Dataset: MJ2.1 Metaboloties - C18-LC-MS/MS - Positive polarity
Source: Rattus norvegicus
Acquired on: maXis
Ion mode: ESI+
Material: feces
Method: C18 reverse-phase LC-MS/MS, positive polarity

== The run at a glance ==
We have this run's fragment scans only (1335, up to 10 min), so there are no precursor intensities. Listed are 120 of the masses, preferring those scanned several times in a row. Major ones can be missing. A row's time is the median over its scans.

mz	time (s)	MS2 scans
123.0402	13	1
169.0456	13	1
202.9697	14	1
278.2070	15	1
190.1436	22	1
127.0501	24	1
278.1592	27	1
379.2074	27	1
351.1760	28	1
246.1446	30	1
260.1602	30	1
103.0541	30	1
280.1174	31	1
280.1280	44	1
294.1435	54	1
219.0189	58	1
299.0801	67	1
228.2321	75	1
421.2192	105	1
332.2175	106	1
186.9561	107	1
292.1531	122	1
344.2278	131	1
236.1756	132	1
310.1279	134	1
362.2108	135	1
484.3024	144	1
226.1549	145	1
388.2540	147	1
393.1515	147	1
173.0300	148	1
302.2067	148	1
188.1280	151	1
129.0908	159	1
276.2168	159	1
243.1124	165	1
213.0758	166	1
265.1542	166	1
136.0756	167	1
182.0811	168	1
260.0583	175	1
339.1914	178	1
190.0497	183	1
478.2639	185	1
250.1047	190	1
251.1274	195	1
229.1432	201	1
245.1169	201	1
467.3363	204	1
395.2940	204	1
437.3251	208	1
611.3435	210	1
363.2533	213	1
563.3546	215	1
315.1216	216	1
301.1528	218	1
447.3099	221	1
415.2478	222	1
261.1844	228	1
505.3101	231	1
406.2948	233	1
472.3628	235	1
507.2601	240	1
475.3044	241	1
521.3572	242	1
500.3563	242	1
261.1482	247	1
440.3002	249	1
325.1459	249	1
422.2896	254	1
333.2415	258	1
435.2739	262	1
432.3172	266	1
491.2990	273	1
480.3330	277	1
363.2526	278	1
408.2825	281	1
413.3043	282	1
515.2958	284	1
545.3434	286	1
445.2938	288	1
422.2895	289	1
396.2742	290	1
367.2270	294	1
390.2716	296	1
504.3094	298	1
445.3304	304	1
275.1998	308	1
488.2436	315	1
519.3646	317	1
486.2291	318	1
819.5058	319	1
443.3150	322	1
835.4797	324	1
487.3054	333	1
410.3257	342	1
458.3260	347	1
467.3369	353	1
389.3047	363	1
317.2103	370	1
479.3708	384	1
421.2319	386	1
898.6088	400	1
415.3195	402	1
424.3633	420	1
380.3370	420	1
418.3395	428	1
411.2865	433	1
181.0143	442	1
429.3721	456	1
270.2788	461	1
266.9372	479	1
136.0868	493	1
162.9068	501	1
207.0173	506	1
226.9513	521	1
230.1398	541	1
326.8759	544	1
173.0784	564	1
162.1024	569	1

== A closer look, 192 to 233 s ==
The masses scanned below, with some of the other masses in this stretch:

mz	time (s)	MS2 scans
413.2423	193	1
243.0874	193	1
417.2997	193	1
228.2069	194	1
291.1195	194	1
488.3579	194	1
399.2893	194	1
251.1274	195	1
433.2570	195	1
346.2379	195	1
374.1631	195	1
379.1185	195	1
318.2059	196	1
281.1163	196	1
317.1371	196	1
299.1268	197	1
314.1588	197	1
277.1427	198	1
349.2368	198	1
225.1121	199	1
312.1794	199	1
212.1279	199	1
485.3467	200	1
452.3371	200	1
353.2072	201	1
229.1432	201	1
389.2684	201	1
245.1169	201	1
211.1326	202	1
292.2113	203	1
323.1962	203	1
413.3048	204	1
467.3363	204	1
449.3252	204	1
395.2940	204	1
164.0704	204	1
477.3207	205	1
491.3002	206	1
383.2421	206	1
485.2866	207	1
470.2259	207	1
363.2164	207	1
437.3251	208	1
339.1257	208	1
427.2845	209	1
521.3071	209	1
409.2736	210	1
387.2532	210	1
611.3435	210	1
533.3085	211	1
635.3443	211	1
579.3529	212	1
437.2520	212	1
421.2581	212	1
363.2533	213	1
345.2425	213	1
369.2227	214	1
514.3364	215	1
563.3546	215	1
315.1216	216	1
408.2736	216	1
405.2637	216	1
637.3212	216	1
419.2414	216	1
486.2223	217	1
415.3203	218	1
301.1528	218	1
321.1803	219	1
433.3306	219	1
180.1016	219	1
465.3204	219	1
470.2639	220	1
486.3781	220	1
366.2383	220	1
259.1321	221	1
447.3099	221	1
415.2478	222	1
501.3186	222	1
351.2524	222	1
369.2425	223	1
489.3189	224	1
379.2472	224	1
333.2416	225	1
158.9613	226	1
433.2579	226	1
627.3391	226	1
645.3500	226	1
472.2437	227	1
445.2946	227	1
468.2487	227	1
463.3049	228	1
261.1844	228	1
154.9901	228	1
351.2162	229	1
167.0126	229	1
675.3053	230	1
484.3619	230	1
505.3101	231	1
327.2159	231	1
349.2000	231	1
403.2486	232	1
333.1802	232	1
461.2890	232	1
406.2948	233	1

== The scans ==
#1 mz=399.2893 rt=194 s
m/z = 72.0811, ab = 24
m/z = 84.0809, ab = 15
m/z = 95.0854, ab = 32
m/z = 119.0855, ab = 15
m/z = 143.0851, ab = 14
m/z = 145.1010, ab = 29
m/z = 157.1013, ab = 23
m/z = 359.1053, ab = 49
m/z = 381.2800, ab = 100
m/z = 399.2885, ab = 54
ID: Losses from the precursor: H2O to 381.2800. By mass alone: 157.1013 C12H13+, 145.1010 C11H13+, 143.0851 C11H11+, 119.0855 C9H11+, 95.0854 C7H11+, 84.0809 C5H10N+, 72.0811 C4H10N+. No confident formula. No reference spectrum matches.

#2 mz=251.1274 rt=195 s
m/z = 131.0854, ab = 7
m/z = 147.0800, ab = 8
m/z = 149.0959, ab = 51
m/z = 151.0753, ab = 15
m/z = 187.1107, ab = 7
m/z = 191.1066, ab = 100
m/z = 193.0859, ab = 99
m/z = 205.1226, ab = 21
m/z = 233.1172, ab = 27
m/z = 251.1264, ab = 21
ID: C14H19O4+; most likely C14H18O4 as [M+H]+. No structure assigned. (p = 0.93).
Peaks: 251.1264 = precursor; 233.1172 = C14H17O3+; 205.1226 = C13H17O2+; 193.0859 = C11H13O3+; 191.1066 = C12H15O2+; 187.1107 = C13H15O+; 151.0753 = C9H11O2+; 149.0959 = C10H13O+; 147.0800 = C10H11O+; 131.0854 = C10H11+

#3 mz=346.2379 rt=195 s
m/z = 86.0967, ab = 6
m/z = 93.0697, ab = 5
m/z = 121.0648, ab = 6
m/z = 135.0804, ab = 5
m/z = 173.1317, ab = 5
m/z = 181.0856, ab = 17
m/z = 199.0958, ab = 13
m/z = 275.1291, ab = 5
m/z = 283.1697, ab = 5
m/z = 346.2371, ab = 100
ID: Ion formula probably C21H32NO3+. (p = 0.65).
Peaks: 346.2371 = precursor; 283.1697 = C19H23O2+; 181.0856 = C10H13O3+; 173.1317 = C13H17+; 135.0804 = C9H11O+; 121.0648 = C8H9O+; 93.0697 = C7H9+; 86.0967 = C5H12N+
Chance of each structure for C21H31NO3 [M+H]+: CCc1cc(C(C)=O)c(O)cc1OCCCCCCCC(C)(C)C#N, p=0.10; none of these, p=0.90

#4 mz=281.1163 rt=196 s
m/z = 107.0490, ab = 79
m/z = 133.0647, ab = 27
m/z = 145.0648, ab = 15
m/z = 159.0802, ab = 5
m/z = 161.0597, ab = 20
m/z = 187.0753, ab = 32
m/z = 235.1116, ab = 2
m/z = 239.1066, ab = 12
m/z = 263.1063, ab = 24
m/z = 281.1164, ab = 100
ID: Ion formula C18H17O3+; adduct and structure open. (p = 1.00).
Peaks: 281.1164 = precursor; 263.1063 = C18H15O2+; 239.1066 = C16H15O2+; 187.0753 = C12H11O2+; 161.0597 = C10H9O2+; 159.0802 = C11H11O+; 145.0648 = C10H9O+; 133.0647 = C9H9O+; 107.0490 = C7H7O+

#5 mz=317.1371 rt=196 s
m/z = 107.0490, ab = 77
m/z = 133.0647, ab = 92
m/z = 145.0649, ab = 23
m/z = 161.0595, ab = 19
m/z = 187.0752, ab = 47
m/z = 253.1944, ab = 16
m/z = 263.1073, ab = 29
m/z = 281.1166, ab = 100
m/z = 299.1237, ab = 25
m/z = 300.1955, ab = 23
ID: C18H21O5+; most likely C18H20O5 as [M+H]+. No structure assigned. (p = 0.94).
Peaks: 281.1166 = C18H17O3+; 263.1073 = C18H15O2+; 187.0752 = C12H11O2+; 161.0595 = C10H9O2+; 145.0649 = C10H9O+; 133.0647 = C9H9O+; 107.0490 = C7H7O+

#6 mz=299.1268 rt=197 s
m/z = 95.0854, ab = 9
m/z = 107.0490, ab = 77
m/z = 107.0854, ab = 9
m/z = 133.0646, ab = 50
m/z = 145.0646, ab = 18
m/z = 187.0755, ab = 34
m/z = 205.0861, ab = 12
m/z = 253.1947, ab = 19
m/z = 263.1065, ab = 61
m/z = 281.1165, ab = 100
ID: Elutes with scan 5, and together they fit one molecule, C18H20O5, as [M+H]+ there and [M+H-H2O]+ here. Going by this scan only: Tentative: Enterolactone (C18H18O4, [M+H]+), O=C1OCC(Cc2cccc(O)c2)C1Cc1cccc(O)c1, or a close isomer. Compound class: Lignans, neolignans and related compounds / Furanoid lignans.
Peaks: 281.1165 = C18H17O3+; 263.1065 = C18H15O2+; 205.0861 = C12H13O3+; 187.0755 = C12H11O2+; 145.0646 = C10H9O+; 133.0646 = C9H9O+; 107.0490 = C7H7O+

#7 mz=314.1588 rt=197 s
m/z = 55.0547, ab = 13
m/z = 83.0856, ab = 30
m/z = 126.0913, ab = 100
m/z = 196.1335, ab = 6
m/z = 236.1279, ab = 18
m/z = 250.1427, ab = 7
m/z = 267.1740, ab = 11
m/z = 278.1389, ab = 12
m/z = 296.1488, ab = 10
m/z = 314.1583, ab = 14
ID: Ion formula C15H24NO6+; adduct and structure open. (p = 0.97). Class: Carboxylic acids and derivatives.
Peaks: 314.1583 = precursor; 296.1488 = C15H22NO5+; 278.1389 = C15H20NO4+; 250.1427 = C14H20NO3+; 236.1279 = C13H18NO3+; 196.1335 = C11H18NO2+; 126.0913 = C7H12NO+; 83.0856 = C6H11+; 55.0547 = C4H7+

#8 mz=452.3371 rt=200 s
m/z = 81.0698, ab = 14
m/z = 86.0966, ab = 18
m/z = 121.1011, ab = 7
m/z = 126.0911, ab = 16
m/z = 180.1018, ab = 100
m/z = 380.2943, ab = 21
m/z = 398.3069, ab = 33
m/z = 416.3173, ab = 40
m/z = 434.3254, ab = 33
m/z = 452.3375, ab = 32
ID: C26H46NO5+; most likely C26H45NO5 as [M+H]+. No structure assigned. (p = 0.72).
Peaks: 452.3375 = precursor; 434.3254 = C26H44NO4+; 416.3173 = C26H42NO3+; 398.3069 = C26H40NO2+; 380.2943 = C26H38NO+; 180.1018 = C10H14NO2+; 126.0911 = C7H12NO+; 121.1011 = C9H13+; 86.0966 = C5H12N+; 81.0698 = C6H9+

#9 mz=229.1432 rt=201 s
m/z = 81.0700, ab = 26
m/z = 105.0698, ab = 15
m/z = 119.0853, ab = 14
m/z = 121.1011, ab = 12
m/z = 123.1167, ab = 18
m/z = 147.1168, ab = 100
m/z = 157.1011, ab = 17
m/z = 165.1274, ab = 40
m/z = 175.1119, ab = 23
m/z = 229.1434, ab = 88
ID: [M+H]+ of C12H20O4. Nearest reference: FA 12:2;O2; the fit is partial. Only the carbons, unsaturation and extra oxygens of the chain are known. Belongs to fatty acid.
Peaks: 229.1434 = precursor; 175.1119 = C12H15O+; 165.1274 = C11H17O+; 157.1011 = C12H13+; 147.1168 = C11H15+; 123.1167 = C9H15+; 121.1011 = C9H13+; 119.0853 = C9H11+; 105.0698 = C8H9+; 81.0700 = C6H9+

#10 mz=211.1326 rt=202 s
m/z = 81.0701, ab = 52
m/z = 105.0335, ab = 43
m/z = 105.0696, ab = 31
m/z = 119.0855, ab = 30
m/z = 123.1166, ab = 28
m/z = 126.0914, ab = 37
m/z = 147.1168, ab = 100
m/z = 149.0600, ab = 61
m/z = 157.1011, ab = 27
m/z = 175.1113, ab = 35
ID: Comes out with scan 9, and together they fit one molecule, C12H20O4, as [M+H]+ there and [M+H-H2O]+ here. So this ion is probably C12H19O3+.
Peaks: 175.1113 = C12H15O+; 157.1011 = C12H13+; 149.0600 = C9H9O2+; 147.1168 = C11H15+; 123.1166 = C9H15+; 119.0855 = C9H11+; 105.0696 = C8H9+; 105.0335 = C7H5O+; 81.0701 = C6H9+

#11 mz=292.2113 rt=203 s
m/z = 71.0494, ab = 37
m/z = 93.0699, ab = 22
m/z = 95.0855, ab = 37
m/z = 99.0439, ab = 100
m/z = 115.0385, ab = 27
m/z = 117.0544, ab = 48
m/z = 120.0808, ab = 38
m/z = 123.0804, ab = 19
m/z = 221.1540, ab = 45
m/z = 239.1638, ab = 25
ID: Ion formula C14H30NO5+; adduct and structure open. (p = 1.00).
Peaks: 239.1638 = C14H23O3+; 221.1540 = C14H21O2+; 123.0804 = C8H11O+; 117.0544 = C5H9O3+; 115.0385 = C5H7O3+; 99.0439 = C5H7O2+; 95.0855 = C7H11+; 93.0699 = C7H9+; 71.0494 = C4H7O+

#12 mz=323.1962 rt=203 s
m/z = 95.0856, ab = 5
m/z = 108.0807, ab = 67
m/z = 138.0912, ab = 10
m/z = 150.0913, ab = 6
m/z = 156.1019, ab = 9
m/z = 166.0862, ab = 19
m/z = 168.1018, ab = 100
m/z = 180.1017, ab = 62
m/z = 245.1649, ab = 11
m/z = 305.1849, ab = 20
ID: Ion formula probably C17H27N2O4+. (p = 0.64).
Peaks: 305.1849 = C17H25N2O3+; 245.1649 = C15H21N2O+; 180.1017 = C10H14NO2+; 168.1018 = C9H14NO2+; 166.0862 = C9H12NO2+; 156.1019 = C8H14NO2+; 150.0913 = C9H12NO+; 138.0912 = C8H12NO+; 108.0807 = C7H10N+; 95.0856 = C7H11+

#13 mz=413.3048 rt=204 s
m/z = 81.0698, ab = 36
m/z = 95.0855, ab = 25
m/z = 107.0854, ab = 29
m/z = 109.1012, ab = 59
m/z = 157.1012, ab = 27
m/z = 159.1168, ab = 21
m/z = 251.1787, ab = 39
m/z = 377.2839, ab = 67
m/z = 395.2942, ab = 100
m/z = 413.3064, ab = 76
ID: Formula only (level 4): ion C27H41O3+; adduct uncertain.
Peaks: 413.3064 = precursor; 395.2942 = C27H39O2+; 377.2839 = C27H37O+; 251.1787 = C19H23+; 159.1168 = C12H15+; 157.1012 = C12H13+; 109.1012 = C8H13+; 107.0854 = C8H11+; 95.0855 = C7H11+; 81.0698 = C6H9+

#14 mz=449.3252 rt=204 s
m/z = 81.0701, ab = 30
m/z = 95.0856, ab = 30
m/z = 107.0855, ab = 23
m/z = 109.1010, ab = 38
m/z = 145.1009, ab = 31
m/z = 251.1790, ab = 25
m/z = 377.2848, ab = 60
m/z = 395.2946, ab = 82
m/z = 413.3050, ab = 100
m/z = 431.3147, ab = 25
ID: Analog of Latimerol (CC(CCCC(CO)CO)C1CCC2C3C(O)CC4CC(O)CCC4(C)C3CC(O)C12C); mass difference -4.0313, -H4. So [M+H]+ of C27H44O5. The scaffold is a hypothesis.
Peaks: 413.3050 = C27H41O3+; 395.2946 = C27H39O2+; 377.2848 = C27H37O+; 145.1009 = C11H13+; 109.1010 = C8H13+; 107.0855 = C8H11+; 95.0856 = C7H11+

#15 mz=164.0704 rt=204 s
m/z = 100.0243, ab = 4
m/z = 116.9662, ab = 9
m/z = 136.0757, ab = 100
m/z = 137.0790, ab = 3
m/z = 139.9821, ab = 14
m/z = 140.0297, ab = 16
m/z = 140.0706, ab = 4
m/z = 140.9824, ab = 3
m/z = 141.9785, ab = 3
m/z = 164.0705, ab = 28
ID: Ion formula C9H10NO2+; adduct and structure open. Another ion of the same compound would help confirm this. (p = 0.97).
Peaks: 164.0705 = precursor; 136.0757 = C8H10NO+

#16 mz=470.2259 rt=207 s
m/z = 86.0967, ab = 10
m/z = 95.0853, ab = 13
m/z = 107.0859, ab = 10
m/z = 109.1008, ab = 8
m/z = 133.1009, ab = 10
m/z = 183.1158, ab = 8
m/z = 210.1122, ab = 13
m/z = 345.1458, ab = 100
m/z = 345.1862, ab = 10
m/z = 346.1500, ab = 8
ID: By mass alone: 133.1009 C10H13+, 109.1008 C8H13+, 107.0859 C8H11+, 95.0853 C7H11+, 86.0967 C5H12N+. No confident formula. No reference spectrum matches.

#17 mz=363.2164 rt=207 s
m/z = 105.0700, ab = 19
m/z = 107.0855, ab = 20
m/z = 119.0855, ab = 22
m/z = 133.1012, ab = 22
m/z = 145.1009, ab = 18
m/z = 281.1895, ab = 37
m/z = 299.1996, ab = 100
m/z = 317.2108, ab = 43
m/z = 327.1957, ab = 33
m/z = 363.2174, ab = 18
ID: C21H31O5+; most likely C21H30O5 as [M+H]+. No structure assigned. (p = 0.77).
Peaks: 363.2174 = precursor; 327.1957 = C21H27O3+; 317.2108 = C20H29O3+; 299.1996 = C20H27O2+; 281.1895 = C20H25O+; 145.1009 = C11H13+; 133.1012 = C10H13+; 119.0855 = C9H11+; 107.0855 = C8H11+; 105.0700 = C8H9+

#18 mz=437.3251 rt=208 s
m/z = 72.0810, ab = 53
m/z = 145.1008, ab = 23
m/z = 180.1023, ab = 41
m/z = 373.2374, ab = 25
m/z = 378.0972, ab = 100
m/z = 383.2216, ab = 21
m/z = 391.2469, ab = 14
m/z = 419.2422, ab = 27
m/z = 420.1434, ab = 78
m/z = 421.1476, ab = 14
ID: By mass alone: 145.1008 C11H13+, 72.0810 C4H10N+. No confident formula. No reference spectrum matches.

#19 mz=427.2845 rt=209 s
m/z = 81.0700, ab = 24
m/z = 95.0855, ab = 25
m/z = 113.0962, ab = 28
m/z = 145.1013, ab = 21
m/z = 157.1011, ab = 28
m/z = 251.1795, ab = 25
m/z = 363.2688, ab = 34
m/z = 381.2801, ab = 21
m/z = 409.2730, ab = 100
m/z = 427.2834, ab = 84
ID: The ion is best explained as C27H39O4+.
Peaks: 427.2834 = precursor; 409.2730 = C27H37O3+; 381.2801 = C26H37O2+; 363.2688 = C26H35O+; 251.1795 = C19H23+; 157.1011 = C12H13+; 145.1013 = C11H13+; 113.0962 = C7H13O+; 95.0855 = C7H11+; 81.0700 = C6H9+

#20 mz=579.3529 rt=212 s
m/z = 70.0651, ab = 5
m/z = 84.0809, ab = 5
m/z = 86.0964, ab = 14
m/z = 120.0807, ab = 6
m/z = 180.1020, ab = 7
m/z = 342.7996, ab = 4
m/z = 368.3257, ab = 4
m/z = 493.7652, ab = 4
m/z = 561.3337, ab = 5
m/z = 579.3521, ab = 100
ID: By mass alone: 120.0807 C8H10N+, 86.0964 C5H12N+, 84.0809 C5H10N+, 70.0651 C4H8N+. No confident formula. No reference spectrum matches.

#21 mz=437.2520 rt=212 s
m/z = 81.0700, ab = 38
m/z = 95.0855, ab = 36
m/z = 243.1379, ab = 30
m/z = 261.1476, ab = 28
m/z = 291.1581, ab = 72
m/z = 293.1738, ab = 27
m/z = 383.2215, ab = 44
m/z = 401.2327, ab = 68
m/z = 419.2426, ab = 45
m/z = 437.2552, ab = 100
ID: Level 4: C24H36O7 | [M+H]+.
Peaks: 437.2552 = precursor; 419.2426 = C24H35O6+; 401.2327 = C24H33O5+; 383.2215 = C24H31O4+; 293.1738 = C17H25O4+; 291.1581 = C17H23O4+; 261.1476 = C16H21O3+; 243.1379 = C16H19O2+; 95.0855 = C7H11+; 81.0700 = C6H9+

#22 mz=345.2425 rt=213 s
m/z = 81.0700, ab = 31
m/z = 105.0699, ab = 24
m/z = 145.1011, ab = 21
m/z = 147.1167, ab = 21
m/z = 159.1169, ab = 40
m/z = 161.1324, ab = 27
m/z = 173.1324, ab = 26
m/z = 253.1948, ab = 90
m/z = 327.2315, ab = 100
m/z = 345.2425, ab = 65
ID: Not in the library, but it fragments like pregnenolone (CC(=O)C1CCC2C3CC=C4CC(O)CCC4(C)C3CCC12C) offset by +27.9949 = +CO. That gives C22H32O3 ([M+H]+). The link is tentative.
Peaks: 345.2425 = precursor; 327.2315 = C22H31O2+; 173.1324 = C13H17+; 161.1324 = C12H17+; 159.1169 = C12H15+; 147.1167 = C11H15+; 145.1011 = C11H13+; 105.0699 = C8H9+; 81.0700 = C6H9+

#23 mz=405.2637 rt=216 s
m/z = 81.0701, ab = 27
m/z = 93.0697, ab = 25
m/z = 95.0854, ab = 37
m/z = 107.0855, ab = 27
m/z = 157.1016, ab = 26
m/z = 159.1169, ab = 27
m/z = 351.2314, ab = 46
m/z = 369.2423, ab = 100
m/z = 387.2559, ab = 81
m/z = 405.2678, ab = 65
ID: Losses from the precursor: 2 H2O to 369.2423, 3 H2O to 351.2314. By mass alone: 159.1169 C12H15+, 157.1016 C12H13+, 107.0855 C8H11+, 95.0854 C7H11+, 93.0697 C7H9+, 81.0701 C6H9+. No confident formula. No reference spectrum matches.

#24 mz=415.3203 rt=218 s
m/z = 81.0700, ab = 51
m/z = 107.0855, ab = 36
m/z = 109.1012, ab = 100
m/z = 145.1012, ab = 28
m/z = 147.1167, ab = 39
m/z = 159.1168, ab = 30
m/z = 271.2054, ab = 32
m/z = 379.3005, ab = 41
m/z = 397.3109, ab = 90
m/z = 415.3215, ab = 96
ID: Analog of Solasodine (CC1CCC2(NC1)OC1CC3C4CC=C5CC(O)CCC5(C)C4CCC3(C)C1C2C); mass difference +0.9840, +O -HN. Ion C27H43O3+, neutral C27H42O3. The formula is firmer than the structure.
Peaks: 415.3215 = precursor; 397.3109 = C27H41O2+; 271.2054 = C19H27O+; 159.1168 = C12H15+; 147.1167 = C11H15+; 145.1012 = C11H13+; 109.1012 = C8H13+; 107.0855 = C8H11+; 81.0700 = C6H9+

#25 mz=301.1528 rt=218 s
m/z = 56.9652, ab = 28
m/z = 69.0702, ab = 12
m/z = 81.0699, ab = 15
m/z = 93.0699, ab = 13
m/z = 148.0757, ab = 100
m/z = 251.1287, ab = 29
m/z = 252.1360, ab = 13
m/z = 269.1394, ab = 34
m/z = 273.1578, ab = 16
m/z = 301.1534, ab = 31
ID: Losses from the precursor: CO to 273.1578. By mass alone: 93.0699 C7H9+, 81.0699 C6H9+, 69.0702 C5H9+. No confident formula. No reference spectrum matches.

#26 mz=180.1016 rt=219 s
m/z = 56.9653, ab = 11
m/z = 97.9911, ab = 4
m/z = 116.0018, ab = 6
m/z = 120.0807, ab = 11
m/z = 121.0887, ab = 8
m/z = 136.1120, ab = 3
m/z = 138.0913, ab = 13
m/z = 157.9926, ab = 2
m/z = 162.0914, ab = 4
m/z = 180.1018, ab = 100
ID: Ion formula C10H14NO2+; adduct and structure open. (p = 0.99).
Peaks: 180.1018 = precursor; 162.0914 = C10H12NO+; 138.0913 = C8H12NO+; 136.1120 = C9H14N+; 121.0887 = C8H11N+•; 120.0807 = C8H10N+

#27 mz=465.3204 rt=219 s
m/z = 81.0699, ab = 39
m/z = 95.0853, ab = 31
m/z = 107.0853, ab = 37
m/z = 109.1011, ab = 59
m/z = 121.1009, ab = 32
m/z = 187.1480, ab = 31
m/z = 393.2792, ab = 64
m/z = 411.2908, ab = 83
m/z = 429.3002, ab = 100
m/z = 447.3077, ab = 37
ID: C27H45O6+; most likely C27H44O6 as [M+H]+. No structure assigned. (p = 0.70).
Peaks: 429.3002 = C27H41O4+; 411.2908 = C27H39O3+; 393.2792 = C27H37O2+; 187.1480 = C14H19+; 121.1009 = C9H13+; 109.1011 = C8H13+; 107.0853 = C8H11+; 95.0853 = C7H11+; 81.0699 = C6H9+
Chance of each structure for C27H44O6 [M+H]+: Ecdysone, CC(C(O)CCC(C)(C)O)C1CCC2(O)C3=CC(=O)C4CC(O)C(O)CC4(C)C3CCC12C, p=0.11; 2-Deoxy-20-hydroxyecdysone, CC(C)(O)CCC(O)C(C)(O)C1CCC2(O)C3=CC(=O)C4CC(O)CCC4(C)C3CCC12C, p=0.04; none of these, p=0.85

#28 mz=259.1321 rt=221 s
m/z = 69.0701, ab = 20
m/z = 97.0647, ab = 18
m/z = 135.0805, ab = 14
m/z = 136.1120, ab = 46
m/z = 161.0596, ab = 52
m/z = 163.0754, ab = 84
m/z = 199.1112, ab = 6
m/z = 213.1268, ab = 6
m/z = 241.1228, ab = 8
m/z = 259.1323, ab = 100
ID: Ion formula C16H19O3+; adduct and structure open. (p = 1.00).
Peaks: 259.1323 = precursor; 241.1228 = C16H17O2+; 213.1268 = C15H17O+; 199.1112 = C14H15O+; 163.0754 = C10H11O2+; 161.0596 = C10H9O2+; 135.0805 = C9H11O+; 97.0647 = C6H9O+; 69.0701 = C5H9+

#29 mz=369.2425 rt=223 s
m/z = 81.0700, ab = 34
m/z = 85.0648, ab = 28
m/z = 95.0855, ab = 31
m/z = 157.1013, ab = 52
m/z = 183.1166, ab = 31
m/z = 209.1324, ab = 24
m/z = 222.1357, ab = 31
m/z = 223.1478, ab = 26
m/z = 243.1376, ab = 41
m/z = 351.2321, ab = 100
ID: Ion formula C24H33O3+; adduct and structure open. (p = 0.97).
Peaks: 351.2321 = C24H31O2+; 243.1376 = C16H19O2+; 223.1478 = C17H19+; 209.1324 = C16H17+; 183.1166 = C14H15+; 157.1013 = C12H13+; 95.0855 = C7H11+; 85.0648 = C5H9O+; 81.0700 = C6H9+

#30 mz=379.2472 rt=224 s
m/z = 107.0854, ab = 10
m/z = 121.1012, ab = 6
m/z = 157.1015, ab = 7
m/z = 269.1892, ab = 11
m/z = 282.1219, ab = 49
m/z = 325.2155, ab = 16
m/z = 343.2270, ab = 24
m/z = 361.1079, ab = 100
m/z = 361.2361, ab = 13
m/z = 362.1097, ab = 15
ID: Ion formula probably C22H35O5+. Much of the strong signal is not assigned to this ion.

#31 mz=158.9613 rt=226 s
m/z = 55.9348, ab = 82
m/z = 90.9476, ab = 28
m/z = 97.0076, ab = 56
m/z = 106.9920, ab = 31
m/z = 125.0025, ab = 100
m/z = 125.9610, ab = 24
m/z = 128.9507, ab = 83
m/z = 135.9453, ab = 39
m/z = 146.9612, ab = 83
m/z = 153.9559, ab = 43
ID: Likely inorganic or metal-containing ion. (p = 0.80)

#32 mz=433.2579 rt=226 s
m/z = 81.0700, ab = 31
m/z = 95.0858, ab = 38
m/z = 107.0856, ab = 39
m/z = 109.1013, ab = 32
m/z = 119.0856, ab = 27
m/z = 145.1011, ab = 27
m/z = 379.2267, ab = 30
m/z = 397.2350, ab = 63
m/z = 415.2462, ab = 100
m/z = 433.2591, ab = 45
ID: Ion formula C25H37O6+; adduct and structure open. (p = 0.98).
Peaks: 433.2591 = precursor; 415.2462 = C25H35O5+; 379.2267 = C25H31O3+; 145.1011 = C11H13+; 119.0856 = C9H11+; 109.1013 = C8H13+; 107.0856 = C8H11+; 95.0858 = C7H11+; 81.0700 = C6H9+

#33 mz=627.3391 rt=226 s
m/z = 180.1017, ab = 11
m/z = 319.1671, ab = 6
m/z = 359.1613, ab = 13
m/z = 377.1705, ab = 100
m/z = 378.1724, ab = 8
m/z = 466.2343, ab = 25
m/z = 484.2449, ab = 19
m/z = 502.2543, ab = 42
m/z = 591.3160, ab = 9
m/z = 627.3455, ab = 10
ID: Ion formula probably C33H47N4O8+. (p = 0.63).
Peaks: 627.3455 = precursor; 591.3160 = C33H43N4O6+; 502.2543 = C26H36N3O7+; 484.2449 = C26H34N3O6+; 466.2343 = C26H32N3O5+; 377.1705 = C19H25N2O6+; 359.1613 = C19H23N2O5+; 180.1017 = C10H14NO2+

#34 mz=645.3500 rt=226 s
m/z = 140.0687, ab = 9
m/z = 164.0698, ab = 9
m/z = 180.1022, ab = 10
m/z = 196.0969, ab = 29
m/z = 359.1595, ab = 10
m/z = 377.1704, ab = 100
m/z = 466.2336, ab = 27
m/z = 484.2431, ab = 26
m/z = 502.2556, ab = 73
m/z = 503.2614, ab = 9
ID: C33H49N4O9+; most likely C33H48N4O9 as [M+H]+. No structure assigned. (p = 0.74).
Peaks: 502.2556 = C26H36N3O7+; 484.2431 = C26H34N3O6+; 466.2336 = C26H32N3O5+; 377.1704 = C19H25N2O6+; 359.1595 = C19H23N2O5+; 196.0969 = C10H14NO3+; 180.1022 = C10H14NO2+; 164.0698 = C9H10NO2+

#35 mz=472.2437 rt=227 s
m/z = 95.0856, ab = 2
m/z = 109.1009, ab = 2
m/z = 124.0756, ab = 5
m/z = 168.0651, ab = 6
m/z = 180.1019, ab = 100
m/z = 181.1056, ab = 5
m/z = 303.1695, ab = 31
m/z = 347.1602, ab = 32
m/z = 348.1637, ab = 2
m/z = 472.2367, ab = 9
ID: Ion formula probably C25H34N3O6+. Another ion of the same compound would help confirm this. (p = 0.85).
Peaks: 347.1602 = C18H23N2O5+; 303.1695 = C17H23N2O3+; 180.1019 = C10H14NO2+; 168.0651 = C8H10NO3+; 124.0756 = C7H10NO+

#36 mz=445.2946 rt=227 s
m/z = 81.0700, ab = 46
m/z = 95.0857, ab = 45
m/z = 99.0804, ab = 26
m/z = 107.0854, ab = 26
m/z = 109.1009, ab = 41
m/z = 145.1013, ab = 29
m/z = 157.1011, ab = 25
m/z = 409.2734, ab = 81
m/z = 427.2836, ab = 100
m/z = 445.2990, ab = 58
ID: Losses from the precursor: H2O to 427.2836, 2 H2O to 409.2734. Candidate ion formulas, none certain: C27H41O5+ 0.97. Under C27H41O5+: fragments: 427.2836 C27H39O4+, 409.2734 C27H37O3+, 157.1011 C12H13+, 145.1013 C11H13+, 109.1009 C8H13+, 107.0854 C8H11+, 99.0804 C6H11O+, 95.0857 C7H11+, 81.0700 C6H9+. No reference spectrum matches. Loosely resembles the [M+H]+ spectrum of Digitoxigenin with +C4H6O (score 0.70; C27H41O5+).

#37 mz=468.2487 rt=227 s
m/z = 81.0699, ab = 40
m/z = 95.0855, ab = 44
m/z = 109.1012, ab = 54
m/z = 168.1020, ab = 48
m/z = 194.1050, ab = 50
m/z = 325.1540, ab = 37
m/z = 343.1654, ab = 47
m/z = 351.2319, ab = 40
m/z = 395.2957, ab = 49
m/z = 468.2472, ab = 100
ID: Ion formula probably C26H34N3O5+. A better scan would help confirm this. (p = 0.75).
Peaks: 468.2472 = precursor; 351.2319 = C24H31O2+; 343.1654 = C19H23N2O4+; 325.1540 = C19H21N2O3+; 194.1050 = C10H14N2O2+•; 168.1020 = C9H14NO2+; 109.1012 = C8H13+; 95.0855 = C7H11+; 81.0699 = C6H9+

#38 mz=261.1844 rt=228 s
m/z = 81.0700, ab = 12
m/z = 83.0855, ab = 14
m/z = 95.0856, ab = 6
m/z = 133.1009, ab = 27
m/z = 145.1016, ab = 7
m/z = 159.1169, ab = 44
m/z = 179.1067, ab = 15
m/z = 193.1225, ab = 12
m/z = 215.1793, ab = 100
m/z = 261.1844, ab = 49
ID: C17H25O2+; most likely C17H24O2 as [M+H]+. No structure assigned. (p = 0.70).
Peaks: 261.1844 = precursor; 215.1793 = C16H23+; 193.1225 = C12H17O2+; 179.1067 = C11H15O2+; 159.1169 = C12H15+; 145.1016 = C11H13+; 133.1009 = C10H13+; 95.0856 = C7H11+; 83.0855 = C6H11+; 81.0700 = C6H9+

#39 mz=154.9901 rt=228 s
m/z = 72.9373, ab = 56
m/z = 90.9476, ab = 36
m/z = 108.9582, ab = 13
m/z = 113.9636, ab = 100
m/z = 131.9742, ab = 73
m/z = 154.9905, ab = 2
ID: Likely inorganic or metal-containing ion. (p = 0.80)

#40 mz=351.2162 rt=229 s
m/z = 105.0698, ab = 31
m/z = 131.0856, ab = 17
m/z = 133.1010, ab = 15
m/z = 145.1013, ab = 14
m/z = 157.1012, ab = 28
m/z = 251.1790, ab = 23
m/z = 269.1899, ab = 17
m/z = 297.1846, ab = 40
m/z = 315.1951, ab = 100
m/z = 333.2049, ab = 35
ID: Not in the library, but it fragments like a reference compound (CC(CCC(=O)O)C1CCC2C3C(=O)C(O)C4CC(O)CCC4(C)C3CCC12C) offset by -56.0626 = -C4H8. Formula C20H30O5, [M+H]+. Treat the relationship as a lead only.
Peaks: 333.2049 = C20H29O4+; 315.1951 = C20H27O3+; 297.1846 = C20H25O2+; 269.1899 = C19H25O+; 251.1790 = C19H23+; 157.1012 = C12H13+; 145.1013 = C11H13+; 133.1010 = C10H13+; 131.0856 = C10H11+; 105.0698 = C8H9+

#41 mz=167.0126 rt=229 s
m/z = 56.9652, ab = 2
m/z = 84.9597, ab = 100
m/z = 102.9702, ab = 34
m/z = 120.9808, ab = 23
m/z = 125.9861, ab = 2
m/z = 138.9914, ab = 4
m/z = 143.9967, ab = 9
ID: Likely inorganic or metal-containing ion. (p = 0.80)

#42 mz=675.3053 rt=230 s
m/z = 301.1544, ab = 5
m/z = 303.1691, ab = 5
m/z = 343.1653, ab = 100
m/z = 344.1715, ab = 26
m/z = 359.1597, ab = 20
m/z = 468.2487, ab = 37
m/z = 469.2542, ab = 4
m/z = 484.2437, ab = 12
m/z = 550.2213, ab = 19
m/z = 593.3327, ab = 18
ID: Candidate ion formulas, none certain: C37H47N4O4S2+ 0.10. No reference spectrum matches.

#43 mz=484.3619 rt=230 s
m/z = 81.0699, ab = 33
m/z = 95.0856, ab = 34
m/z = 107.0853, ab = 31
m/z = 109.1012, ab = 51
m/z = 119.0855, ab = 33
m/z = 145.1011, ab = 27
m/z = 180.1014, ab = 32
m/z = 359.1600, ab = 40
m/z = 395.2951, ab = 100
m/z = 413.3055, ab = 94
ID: Ion formula C27H50NO6+; adduct and structure open. (p = 1.00). Class: Steroids and steroid derivatives.
Peaks: 413.3055 = C27H41O3+; 395.2951 = C27H39O2+; 180.1014 = C10H14NO2+; 145.1011 = C11H13+; 119.0855 = C9H11+; 109.1012 = C8H13+; 107.0853 = C8H11+; 95.0856 = C7H11+; 81.0699 = C6H9+

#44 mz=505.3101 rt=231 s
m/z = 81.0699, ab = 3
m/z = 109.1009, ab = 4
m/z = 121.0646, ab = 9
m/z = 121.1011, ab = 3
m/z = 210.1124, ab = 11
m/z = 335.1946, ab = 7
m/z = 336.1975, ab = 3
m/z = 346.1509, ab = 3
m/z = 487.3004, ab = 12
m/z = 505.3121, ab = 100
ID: Losses from the precursor: H2O to 487.3004. By mass alone: 121.1011 C9H13+, 121.0646 C8H9O+, 109.1009 C8H13+, 81.0699 C6H9+. Candidate ion formulas, none certain: C24H45N2O9+ 0.44. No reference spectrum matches.

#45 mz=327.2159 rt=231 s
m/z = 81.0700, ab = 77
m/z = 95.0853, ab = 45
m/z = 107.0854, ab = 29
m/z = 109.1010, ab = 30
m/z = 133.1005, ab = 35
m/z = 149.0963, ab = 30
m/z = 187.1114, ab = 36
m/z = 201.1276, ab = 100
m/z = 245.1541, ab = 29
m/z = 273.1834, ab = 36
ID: Ion formula probably C18H31O5+. A better scan would help confirm this. (p = 0.81).
Peaks: 245.1541 = C16H21O2+; 149.0963 = C10H13O+; 133.1005 = C10H13+; 109.1010 = C8H13+; 107.0854 = C8H11+; 95.0853 = C7H11+; 81.0700 = C6H9+

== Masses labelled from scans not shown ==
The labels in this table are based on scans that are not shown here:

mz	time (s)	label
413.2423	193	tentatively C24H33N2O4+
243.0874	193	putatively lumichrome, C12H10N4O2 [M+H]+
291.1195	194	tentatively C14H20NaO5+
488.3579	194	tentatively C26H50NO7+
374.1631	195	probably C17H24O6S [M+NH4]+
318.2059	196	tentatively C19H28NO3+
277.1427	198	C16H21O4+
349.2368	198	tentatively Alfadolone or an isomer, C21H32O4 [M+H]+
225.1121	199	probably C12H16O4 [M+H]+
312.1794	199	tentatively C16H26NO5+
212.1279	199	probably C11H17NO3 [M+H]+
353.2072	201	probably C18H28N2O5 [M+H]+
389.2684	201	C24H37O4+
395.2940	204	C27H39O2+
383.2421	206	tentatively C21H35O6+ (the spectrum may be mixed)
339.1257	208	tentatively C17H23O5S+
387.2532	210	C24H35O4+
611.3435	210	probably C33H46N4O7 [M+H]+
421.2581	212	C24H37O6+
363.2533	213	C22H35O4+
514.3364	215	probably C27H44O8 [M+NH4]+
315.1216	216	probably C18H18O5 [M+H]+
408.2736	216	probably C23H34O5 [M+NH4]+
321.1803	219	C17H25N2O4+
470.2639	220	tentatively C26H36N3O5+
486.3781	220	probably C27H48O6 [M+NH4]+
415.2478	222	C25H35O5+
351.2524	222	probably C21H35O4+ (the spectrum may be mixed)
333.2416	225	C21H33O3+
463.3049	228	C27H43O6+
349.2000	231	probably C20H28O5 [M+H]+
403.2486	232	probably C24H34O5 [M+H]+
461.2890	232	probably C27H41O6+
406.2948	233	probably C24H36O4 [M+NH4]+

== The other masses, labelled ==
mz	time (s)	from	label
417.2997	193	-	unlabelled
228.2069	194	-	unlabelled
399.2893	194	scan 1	unlabelled
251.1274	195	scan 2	probably C14H18O4 [M+H]+
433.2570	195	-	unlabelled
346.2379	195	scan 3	tentatively C21H32NO3+
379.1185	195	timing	probably [M+Na]+ of the molecule that gives 374.1631 (C17H24O6S)
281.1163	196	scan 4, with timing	probably [M+H-H2O]+ of the molecule that gives 299.1268 (tentatively Enterolactone or an isomer)
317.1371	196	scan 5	probably C18H20O5 [M+H]+
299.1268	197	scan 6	tentatively Enterolactone or an isomer, C18H18O4 [M+H]+
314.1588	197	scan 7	C15H24NO6+
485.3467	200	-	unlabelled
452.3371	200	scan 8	probably C26H45NO5 [M+H]+
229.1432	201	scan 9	tentatively FA 12:2;O2 or an isomer, C12H20O4 [M+H]+
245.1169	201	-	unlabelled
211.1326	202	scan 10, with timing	probably [M+H-H2O]+ of the molecule that gives 229.1432 (tentatively FA 12:2;O2 or an isomer)
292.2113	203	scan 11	C14H30NO5+
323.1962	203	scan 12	tentatively C17H27N2O4+
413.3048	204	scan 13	C27H41O3+
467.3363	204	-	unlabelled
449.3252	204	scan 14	probably C27H44O5 [M+H]+
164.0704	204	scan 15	probably C9H10NO2+
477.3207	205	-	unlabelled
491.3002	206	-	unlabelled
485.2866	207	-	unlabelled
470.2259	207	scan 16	unlabelled
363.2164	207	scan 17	probably C21H30O5 [M+H]+
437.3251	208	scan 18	unlabelled
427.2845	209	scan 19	C27H39O4+
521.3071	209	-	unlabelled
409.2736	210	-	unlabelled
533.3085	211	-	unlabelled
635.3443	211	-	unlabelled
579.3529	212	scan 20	unlabelled
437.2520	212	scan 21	probably C24H36O7 [M+H]+
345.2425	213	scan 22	probably C22H32O3 [M+H]+
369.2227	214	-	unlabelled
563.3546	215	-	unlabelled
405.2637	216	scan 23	unlabelled
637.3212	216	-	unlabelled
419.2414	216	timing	probably [M+H-H2O]+ of the molecule that gives 437.2520 (C24H36O7)
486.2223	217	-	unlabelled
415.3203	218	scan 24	C27H43O3+
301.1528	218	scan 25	unlabelled
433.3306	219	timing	probably [M+H-2H2O]+ of the molecule that gives 486.3781 (C27H48O6)
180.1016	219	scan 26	C10H14NO2+
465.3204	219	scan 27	probably C27H44O6 [M+H]+
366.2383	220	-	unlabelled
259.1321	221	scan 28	C16H19O3+
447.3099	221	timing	probably [M+H-H2O]+ of the molecule that gives 465.3204 (C27H44O6)
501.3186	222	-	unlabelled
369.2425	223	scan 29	C24H33O3+
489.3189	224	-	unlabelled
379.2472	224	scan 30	tentatively C22H35O5+ (the spectrum may be mixed)
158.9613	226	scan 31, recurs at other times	probably an inorganic or metal-containing ion (perhaps background, or a peak's tail)
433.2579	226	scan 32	C25H37O6+
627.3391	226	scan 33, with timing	probably [M+H-H2O]+ of the molecule that gives 645.3500 (C33H48N4O9)
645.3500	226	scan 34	probably C33H48N4O9 [M+H]+
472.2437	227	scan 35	tentatively C25H34N3O6+
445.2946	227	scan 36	unlabelled
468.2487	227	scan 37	tentatively C26H34N3O5+
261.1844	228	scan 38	probably C17H24O2 [M+H]+
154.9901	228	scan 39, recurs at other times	probably an inorganic or metal-containing ion (perhaps background, or a peak's tail)
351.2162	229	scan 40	probably C20H30O5 [M+H]+
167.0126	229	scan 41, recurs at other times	probably an inorganic or metal-containing ion (perhaps background, or a peak's tail)
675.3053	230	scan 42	unlabelled
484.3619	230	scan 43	C27H50NO6+
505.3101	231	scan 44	unlabelled
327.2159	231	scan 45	tentatively C18H31O5+
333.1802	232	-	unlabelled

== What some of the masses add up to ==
- At 195 s, 2 masses probably come from one molecule, C17H24O6S: 374.1631 [M+NH4]+ and 379.1185 [M+Na]+.
- At 197 s, 2 masses probably come from one molecule, tentatively Enterolactone or an isomer (C18H18O4): 299.1268 [M+H]+ and 281.1163 [M+H-H2O]+.
- At 201 s, 2 masses probably come from one molecule, tentatively FA 12:2;O2 or an isomer (C12H20O4): 229.1432 [M+H]+ and 211.1326 [M+H-H2O]+.
- At 212 s, 2 masses probably come from one molecule, C24H36O7: 437.2520 [M+H]+ and 419.2414 [M+H-H2O]+.
- At 219 s, 2 masses probably come from one molecule, C27H44O6: 465.3204 [M+H]+ and 447.3099 [M+H-H2O]+.
- At 220 s, 2 masses probably come from one molecule, C27H48O6: 486.3781 [M+NH4]+ and 433.3306 [M+H-2H2O]+.
- At 226 s, 2 masses probably come from one molecule, C33H48N4O9: 645.3500 [M+H]+ and 627.3391 [M+H-H2O]+.